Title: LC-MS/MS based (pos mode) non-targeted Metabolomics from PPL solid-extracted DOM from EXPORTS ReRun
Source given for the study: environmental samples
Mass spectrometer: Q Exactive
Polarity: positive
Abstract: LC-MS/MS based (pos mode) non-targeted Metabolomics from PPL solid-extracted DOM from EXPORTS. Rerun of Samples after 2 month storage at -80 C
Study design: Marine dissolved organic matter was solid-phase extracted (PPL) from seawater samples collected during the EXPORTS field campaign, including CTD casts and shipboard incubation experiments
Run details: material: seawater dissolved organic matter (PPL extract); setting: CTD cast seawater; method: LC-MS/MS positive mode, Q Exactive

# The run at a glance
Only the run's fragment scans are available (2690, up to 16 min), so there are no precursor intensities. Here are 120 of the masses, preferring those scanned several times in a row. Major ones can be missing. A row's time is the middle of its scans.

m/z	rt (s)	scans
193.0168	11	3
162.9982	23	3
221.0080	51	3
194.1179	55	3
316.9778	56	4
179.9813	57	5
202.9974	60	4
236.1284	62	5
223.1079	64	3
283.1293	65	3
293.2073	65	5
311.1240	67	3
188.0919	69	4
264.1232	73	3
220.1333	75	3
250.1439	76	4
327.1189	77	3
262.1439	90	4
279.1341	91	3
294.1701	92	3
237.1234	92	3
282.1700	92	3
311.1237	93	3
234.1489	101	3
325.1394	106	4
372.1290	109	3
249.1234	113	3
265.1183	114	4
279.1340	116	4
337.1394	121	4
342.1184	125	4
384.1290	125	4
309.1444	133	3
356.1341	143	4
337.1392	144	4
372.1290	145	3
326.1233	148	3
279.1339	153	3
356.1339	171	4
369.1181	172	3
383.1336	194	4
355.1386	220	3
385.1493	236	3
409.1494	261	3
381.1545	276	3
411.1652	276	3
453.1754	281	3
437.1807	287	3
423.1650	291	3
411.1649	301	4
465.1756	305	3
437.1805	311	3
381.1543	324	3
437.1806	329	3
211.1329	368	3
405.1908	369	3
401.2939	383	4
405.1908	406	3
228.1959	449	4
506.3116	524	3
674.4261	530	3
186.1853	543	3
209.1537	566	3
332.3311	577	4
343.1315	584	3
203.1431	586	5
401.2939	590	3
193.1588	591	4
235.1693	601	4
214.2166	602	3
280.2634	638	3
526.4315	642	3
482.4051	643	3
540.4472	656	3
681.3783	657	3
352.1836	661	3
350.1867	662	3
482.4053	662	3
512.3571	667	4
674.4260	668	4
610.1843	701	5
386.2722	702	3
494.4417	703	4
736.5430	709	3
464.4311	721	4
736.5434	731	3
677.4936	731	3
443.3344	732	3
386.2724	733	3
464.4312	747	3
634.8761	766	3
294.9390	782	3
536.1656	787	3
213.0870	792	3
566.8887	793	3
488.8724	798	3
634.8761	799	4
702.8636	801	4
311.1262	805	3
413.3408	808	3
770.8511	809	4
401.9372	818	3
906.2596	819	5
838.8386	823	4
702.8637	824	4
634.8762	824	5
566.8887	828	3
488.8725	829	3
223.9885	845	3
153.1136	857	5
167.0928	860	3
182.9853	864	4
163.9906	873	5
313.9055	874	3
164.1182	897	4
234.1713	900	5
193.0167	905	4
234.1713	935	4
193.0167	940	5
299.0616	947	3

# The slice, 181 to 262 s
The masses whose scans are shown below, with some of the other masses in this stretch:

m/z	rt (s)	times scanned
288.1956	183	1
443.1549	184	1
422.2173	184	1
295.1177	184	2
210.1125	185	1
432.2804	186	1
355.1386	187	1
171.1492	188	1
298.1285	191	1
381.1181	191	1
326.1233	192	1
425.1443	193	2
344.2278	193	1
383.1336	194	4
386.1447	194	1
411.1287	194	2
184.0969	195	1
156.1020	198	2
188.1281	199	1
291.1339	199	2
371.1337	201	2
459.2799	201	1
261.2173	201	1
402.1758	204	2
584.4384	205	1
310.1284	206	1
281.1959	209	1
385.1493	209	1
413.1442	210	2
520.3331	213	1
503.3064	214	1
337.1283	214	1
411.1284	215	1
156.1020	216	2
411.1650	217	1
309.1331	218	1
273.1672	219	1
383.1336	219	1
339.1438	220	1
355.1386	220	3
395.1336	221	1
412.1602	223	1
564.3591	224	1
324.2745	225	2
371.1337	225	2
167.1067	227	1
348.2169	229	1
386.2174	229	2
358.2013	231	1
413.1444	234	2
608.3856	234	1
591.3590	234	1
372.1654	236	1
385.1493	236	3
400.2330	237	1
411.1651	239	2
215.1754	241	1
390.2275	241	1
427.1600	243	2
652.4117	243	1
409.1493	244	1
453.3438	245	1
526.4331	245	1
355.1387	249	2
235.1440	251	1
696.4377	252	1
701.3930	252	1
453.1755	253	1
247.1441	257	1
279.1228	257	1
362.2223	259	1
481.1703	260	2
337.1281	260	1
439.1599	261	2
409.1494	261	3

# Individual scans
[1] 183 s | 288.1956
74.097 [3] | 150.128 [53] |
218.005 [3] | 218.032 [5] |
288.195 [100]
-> The ion is C18H26NO2+. This scan alone may not settle the call. (p = 0.97)

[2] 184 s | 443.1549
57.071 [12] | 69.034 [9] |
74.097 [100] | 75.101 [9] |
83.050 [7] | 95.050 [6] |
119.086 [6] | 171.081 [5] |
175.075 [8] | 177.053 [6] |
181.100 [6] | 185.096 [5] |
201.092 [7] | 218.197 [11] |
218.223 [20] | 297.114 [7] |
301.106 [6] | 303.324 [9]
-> Tentative composition C20H27O11+. Another ion of the same compound would help confirm this. Much of the strong signal is not assigned to this ion.

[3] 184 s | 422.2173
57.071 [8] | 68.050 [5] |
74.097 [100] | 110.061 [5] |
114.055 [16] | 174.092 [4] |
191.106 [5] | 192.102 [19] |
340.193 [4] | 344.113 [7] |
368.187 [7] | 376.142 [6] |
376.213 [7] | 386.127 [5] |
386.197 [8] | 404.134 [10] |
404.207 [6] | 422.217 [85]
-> Ion C22H32NO7+, likely [M+H]+ of C22H31NO7; structure open. (p = 0.75)

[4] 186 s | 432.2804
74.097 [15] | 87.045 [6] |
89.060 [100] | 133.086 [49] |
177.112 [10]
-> [M+NH4]+ of C18H38O10, probably Nonaethylene glycol, OCCOCCOCCOCCOCCOCCOCCOCCOCCO. (p = 0.86). Class: Organooxygen compounds.
Ranked candidates for C18H38O10 [M+NH4]+:
Nonaethylene glycol, OCCOCCOCCOCCOCCOCCOCCOCCOCCO: 0.86
none of these: 0.14

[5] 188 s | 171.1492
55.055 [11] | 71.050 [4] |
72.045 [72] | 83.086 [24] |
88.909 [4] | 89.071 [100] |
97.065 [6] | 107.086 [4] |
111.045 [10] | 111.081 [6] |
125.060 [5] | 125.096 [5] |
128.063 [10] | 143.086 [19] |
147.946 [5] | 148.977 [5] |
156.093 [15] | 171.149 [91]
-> Tentatively 3-Cyclohexyl-1,1-dimethylurea, CN(C)C(=O)NC1CCCCC1 (C9H18N2O, [M+H]+). (p = 0.53).
Ranked candidates for C9H18N2O [M+H]+:
3-Cyclohexyl-1,1-dimethylurea, CN(C)C(=O)NC1CCCCC1: 0.53
none of these: 0.47

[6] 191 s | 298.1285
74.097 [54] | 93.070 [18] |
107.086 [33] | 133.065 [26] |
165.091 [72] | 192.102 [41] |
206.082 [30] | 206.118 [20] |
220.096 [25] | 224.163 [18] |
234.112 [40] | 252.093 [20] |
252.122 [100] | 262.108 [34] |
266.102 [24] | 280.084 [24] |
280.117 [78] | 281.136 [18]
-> The ion is C14H20NO6+. (p = 0.98)

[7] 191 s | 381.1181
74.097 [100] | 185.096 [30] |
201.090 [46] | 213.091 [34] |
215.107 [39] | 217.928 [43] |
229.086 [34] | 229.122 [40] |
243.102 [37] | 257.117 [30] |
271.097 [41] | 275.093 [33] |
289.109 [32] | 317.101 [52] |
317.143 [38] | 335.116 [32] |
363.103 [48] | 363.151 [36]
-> Ion C18H21O9+, likely [M+H]+ of C18H20O9; structure open. (p = 0.85)

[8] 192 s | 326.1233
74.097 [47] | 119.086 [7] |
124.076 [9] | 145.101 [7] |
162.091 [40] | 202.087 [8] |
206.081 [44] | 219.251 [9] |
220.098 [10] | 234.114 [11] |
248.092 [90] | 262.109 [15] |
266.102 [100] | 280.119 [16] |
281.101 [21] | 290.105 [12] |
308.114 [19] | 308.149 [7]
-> Ion C15H20NO7+, likely [M+H]+ of C15H19NO7; structure open. (p = 0.85)

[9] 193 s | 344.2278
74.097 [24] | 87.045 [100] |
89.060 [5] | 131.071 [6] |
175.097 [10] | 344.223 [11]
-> Peaks explained: 175.097 C8H15O4+, 131.071 C6H11O3+, 89.060 C4H9O2+, 87.045 C4H7O2+. Tentative composition C14H34NO8+. (p = 0.65)

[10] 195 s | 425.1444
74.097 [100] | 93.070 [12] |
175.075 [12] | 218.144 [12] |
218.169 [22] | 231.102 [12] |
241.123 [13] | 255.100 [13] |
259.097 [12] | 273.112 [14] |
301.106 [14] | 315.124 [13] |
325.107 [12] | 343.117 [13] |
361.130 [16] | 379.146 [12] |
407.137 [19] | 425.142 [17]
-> Tentative composition C20H25O10+.

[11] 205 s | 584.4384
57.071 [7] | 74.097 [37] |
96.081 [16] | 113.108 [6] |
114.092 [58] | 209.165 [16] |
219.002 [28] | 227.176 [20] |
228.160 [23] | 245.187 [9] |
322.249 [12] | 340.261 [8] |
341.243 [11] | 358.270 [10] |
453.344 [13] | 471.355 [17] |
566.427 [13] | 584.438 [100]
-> Fragment formulas: 228.160 C12H22NO3+, 114.092 C6H12NO+, 74.097 C4H12N+. [M+H]+ of C30H57N5O6, probably NCCCCCC(=O)NCCCCCC(=O)NCCCCCC(=O)NCCCCCC(=O)NCCCCCC(=O)O. (p = 0.77). Class: Fatty Acyls.
Ranked candidates for C30H57N5O6 [M+H]+:
NCCCCCC(=O)NCCCCCC(=O)NCCCCCC(=O)NCCCCCC(=O)NCCCCCC(=O)O: 0.77
none of these: 0.23

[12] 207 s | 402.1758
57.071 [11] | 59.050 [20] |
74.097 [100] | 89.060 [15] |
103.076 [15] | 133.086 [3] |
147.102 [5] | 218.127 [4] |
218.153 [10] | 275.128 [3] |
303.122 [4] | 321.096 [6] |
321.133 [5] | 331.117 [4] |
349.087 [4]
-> Tentative composition C18H28NO9+. This scan alone may not settle the call. (p = 0.78)

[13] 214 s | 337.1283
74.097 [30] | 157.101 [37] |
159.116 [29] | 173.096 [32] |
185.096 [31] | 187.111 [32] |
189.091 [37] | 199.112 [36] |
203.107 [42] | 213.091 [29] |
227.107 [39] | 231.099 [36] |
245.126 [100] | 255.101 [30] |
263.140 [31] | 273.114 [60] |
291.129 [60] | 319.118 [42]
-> Mass differences fit H2O to 319.118, CH2O2 + H2O to 273.114. Fragments with one fitting formula: 173.096 C12H13O+, 74.097 C4H12N+.

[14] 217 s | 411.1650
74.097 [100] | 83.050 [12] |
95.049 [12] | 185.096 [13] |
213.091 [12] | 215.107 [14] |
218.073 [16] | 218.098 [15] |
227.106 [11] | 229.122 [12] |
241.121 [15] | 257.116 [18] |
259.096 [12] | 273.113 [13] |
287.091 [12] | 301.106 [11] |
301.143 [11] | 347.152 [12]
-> The ion is C20H27O9+. This scan alone may not settle the call.

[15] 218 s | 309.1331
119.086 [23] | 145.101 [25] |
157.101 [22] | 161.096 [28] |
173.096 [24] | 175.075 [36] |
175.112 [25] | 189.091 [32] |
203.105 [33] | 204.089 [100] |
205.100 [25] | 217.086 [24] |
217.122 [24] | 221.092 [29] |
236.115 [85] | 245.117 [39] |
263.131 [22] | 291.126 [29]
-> Mass differences fit CH2O2 + H2O to 245.117. Fragments with one fitting formula: 119.086 C9H11+.

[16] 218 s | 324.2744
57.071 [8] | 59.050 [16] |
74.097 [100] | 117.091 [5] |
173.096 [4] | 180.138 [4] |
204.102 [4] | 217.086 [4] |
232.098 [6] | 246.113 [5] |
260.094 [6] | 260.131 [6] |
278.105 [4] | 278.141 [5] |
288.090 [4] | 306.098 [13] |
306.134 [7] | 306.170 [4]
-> Tentative composition C16H38NO5+. (p = 0.57)

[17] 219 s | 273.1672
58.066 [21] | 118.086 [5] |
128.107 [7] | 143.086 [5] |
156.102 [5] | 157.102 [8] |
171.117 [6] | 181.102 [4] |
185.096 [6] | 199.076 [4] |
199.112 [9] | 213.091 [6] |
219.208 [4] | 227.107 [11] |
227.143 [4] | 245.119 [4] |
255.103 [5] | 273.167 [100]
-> The ion is C12H26NaO5+. Another ion of the same compound would help confirm this.

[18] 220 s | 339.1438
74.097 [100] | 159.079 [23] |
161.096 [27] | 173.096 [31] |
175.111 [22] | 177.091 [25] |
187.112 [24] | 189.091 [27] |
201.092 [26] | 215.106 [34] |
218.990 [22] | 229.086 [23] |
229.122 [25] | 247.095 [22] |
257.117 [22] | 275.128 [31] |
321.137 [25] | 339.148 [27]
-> Ion C17H23O7+, likely [M+H]+ of C17H22O7; structure open. (p = 0.93)

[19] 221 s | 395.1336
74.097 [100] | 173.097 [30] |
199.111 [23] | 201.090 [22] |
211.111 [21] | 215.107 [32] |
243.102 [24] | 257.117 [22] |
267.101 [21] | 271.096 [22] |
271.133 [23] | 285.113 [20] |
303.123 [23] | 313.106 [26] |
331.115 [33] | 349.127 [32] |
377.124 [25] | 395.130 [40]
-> Assigned ions: 215.107 C14H15O2+, 173.097 C12H13O+. Ion C19H23O9+, likely [M+H]+ of C19H22O9; structure open.

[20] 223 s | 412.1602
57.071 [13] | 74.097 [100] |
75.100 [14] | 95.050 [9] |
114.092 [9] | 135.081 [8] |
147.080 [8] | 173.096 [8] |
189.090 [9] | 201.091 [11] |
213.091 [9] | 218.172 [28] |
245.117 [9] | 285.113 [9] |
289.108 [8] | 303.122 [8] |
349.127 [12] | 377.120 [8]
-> Appears at about the same time as scan 19, and the two masses fit one molecule, C19H22O9, as [M+H]+ there and [M+NH4]+ here. That would make the ion C19H26NO9+.

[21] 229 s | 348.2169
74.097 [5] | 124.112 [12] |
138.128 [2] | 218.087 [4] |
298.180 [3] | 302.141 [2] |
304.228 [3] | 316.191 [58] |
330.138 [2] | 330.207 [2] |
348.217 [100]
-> Ion C20H30NO4+, likely [M+H]+ of C20H29NO4; structure open.

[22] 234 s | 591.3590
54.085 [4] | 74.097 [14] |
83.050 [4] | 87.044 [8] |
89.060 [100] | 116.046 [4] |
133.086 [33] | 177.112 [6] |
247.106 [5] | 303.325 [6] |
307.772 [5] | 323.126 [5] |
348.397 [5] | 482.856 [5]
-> Tentatively HO-PEG13-OH, OCCOCCOCCOCCOCCOCCOCCOCCOCCOCCOCCOCCOCCO (C26H54O14, [M+H]+). Another ion of the same compound would help confirm this. (p = 0.57)

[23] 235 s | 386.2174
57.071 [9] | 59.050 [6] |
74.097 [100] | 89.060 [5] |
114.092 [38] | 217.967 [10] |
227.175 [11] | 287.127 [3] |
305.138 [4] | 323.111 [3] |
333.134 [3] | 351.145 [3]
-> Tentative composition C19H32NO7+. Another ion of the same compound would help confirm this. (p = 0.77)

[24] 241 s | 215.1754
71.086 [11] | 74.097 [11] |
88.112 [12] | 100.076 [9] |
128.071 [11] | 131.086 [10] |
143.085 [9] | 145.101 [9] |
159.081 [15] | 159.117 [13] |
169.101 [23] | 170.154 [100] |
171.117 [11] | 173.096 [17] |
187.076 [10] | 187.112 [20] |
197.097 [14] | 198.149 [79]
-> Ion C11H23N2O2+, likely [M+H]+ of C11H22N2O2; structure open. (p = 0.92). Class: Fatty Acyls. This scan alone may not settle the call.
Ranked candidates for C11H22N2O2 [M+H]+:
N'-pentylhexanediamide, CCCCCNC(=O)CCCCC(N)=O: 0.47
N'-(3-methylbutyl)hexanediamide, CC(C)CCNC(=O)CCCCC(N)=O: 0.08
none of these: 0.45

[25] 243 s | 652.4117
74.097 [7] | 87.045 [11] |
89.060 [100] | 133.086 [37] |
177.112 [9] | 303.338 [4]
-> Peaks explained: 133.086 C6H13O3+, 89.060 C4H9O2+. [M+NH4]+ of C28H58O15, probably HO-PEG14-OH, OCCOCCOCCOCCOCCOCCOCCOCCOCCOCCOCCOCCOCCOCCO. (p = 0.86). Class: Organooxygen compounds.
Ranked candidates for C28H58O15 [M+NH4]+:
HO-PEG14-OH, OCCOCCOCCOCCOCCOCCOCCOCCOCCOCCOCCOCCOCCOCCO: 0.86
none of these: 0.14

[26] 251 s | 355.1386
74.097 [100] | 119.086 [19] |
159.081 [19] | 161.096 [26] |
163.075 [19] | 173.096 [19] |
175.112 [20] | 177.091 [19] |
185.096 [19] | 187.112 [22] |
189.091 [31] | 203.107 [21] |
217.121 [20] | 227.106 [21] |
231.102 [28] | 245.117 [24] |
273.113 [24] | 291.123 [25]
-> Ion C17H23O8+, likely [M+H]+ of C17H22O8; structure open. (p = 0.93)

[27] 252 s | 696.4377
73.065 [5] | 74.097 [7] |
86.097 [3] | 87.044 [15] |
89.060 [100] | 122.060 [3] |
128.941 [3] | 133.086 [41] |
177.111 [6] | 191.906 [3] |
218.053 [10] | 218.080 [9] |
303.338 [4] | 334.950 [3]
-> Fragment formulas: 133.086 C6H13O3+, 89.060 C4H9O2+, 87.044 C4H7O2+, 73.065 C4H9O+. [M+NH4]+ of C30H62O16, probably HO-PEG15-OH, OCCOCCOCCOCCOCCOCCOCCOCCOCCOCCOCCOCCOCCOCCOCCO. (p = 0.86). Class: Organooxygen compounds.
Ranked candidates for C30H62O16 [M+NH4]+:
HO-PEG15-OH, OCCOCCOCCOCCOCCOCCOCCOCCOCCOCCOCCOCCOCCOCCOCCO: 0.86
none of these: 0.14

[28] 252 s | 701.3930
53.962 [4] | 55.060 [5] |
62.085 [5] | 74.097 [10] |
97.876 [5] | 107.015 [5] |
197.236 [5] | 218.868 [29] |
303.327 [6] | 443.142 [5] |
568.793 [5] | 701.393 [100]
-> Elutes with scan 27, and together they fit one molecule, C30H62O16, as [M+NH4]+ there and [M+Na]+ here. So this ion is probably C30H62NaO16+.

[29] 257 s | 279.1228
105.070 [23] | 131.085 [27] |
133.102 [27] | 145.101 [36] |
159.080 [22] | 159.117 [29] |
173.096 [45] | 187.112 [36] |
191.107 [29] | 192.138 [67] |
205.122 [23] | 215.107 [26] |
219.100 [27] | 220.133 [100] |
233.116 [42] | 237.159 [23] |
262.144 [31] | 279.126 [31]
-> Fragments: 187.112 C13H15O+, 173.096 C12H13O+, 145.101 C11H13+. Ion C15H19O5+, likely [M+H]+ of C15H18O5; structure open. (p = 0.92)

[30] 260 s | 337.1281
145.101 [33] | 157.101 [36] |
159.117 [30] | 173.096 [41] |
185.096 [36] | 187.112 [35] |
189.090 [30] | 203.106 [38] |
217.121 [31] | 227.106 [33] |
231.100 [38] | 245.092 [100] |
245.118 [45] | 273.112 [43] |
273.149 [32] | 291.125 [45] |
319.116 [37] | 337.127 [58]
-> Mass differences fit CH2O2 to 291.125, CH2O2 + H2O to 273.112. Fragments with one fitting formula: 159.117 C12H15+, 157.101 C12H13+, 145.101 C11H13+.

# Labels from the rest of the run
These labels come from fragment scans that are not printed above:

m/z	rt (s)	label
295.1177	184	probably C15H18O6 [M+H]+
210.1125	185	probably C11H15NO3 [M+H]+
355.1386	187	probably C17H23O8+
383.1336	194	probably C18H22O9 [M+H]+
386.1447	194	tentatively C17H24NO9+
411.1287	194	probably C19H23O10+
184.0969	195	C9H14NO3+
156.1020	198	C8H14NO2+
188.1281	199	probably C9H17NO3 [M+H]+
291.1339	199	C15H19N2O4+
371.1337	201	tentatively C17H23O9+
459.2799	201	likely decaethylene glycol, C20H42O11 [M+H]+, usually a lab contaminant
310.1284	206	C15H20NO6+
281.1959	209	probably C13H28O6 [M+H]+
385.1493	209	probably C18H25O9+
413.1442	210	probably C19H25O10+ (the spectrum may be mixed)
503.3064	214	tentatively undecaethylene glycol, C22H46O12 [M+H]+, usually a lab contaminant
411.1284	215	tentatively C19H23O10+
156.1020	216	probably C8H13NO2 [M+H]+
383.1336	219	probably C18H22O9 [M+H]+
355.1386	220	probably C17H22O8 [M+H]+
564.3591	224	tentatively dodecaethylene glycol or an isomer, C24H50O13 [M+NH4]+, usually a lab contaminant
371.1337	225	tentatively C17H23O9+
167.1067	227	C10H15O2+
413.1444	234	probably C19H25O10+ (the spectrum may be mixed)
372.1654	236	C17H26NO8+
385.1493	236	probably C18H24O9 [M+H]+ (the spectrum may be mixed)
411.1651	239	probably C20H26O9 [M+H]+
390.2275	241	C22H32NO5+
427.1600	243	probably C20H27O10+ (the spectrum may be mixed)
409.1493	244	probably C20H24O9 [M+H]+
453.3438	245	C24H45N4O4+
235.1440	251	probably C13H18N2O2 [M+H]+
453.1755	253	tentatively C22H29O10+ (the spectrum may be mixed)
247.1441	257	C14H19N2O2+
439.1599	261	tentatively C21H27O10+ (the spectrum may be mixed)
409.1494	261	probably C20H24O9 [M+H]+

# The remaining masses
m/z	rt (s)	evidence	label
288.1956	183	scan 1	probably C18H26NO2+
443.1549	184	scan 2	tentatively C20H27O11+ (the spectrum may be mixed)
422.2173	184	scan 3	probably C22H31NO7 [M+H]+
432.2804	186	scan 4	likely Nonaethylene glycol, C18H38O10 [M+NH4]+, usually a lab contaminant
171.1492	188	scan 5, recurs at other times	tentatively 3-Cyclohexyl-1,1-dimethylurea, C9H18N2O [M+H]+ (perhaps background, or a peak's tail)
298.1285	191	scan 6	C14H20NO6+
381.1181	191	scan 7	probably C18H20O9 [M+H]+
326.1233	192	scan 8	probably C15H19NO7 [M+H]+
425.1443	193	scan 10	tentatively C20H25O10+
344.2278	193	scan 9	tentatively C14H34NO8+
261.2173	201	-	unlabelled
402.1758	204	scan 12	tentatively C18H28NO9+
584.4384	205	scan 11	likely NCCCCCC(=O)NCCCCCC(=O)NCCCCCC(=O)NCCCCCC(=O)NCCCCCC(=O)O, C30H57N5O6 [M+H]+, usually a lab contaminant
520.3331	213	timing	probably [M+NH4]+ of the molecule that gives 503.3064 (tentatively undecaethylene glycol), usually a lab contaminant
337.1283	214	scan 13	unlabelled
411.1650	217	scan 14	probably C20H27O9+
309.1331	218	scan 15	unlabelled
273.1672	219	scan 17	probably C12H26NaO5+
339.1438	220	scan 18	probably C17H22O7 [M+H]+
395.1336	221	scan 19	probably C19H22O9 [M+H]+
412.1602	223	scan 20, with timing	probably [M+NH4]+ of the molecule that gives 395.1336 (C19H22O9)
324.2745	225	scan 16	tentatively C16H38NO5+
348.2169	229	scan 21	probably C20H29NO4 [M+H]+
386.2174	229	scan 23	tentatively C19H32NO7+
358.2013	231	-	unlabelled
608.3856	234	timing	probably [M+NH4]+ of the molecule that gives 591.3590 (tentatively HO-PEG13-OH), usually a lab contaminant
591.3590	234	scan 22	tentatively HO-PEG13-OH, C26H54O14 [M+H]+, usually a lab contaminant
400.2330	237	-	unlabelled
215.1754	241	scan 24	probably C11H22N2O2 [M+H]+
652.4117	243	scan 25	likely HO-PEG14-OH, C28H58O15 [M+NH4]+, usually a lab contaminant
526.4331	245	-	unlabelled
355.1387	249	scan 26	probably C17H22O8 [M+H]+
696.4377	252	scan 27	likely HO-PEG15-OH, C30H62O16 [M+NH4]+, usually a lab contaminant
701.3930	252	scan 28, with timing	probably [M+Na]+ of the molecule that gives 696.4377 (likely HO-PEG15-OH), usually a lab contaminant
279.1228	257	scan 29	probably C15H18O5 [M+H]+
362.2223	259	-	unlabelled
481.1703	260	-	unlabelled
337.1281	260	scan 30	unlabelled

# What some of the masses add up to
- At 214 s, 2 masses probably come from one molecule, tentatively undecaethylene glycol (C22H46O12), usually a lab contaminant: 503.3064 [M+H]+ and 520.3331 [M+NH4]+.
- At 221 s, 2 masses probably come from one molecule, C19H22O9: 395.1336 [M+H]+ and 412.1602 [M+NH4]+.
- At 234 s, 2 masses probably come from one molecule, tentatively HO-PEG13-OH (C26H54O14), usually a lab contaminant: 591.3590 [M+H]+ and 608.3856 [M+NH4]+.
- At 252 s, 2 masses probably come from one molecule, likely HO-PEG15-OH (C30H62O16), usually a lab contaminant: 696.4377 [M+NH4]+ and 701.3930 [M+Na]+.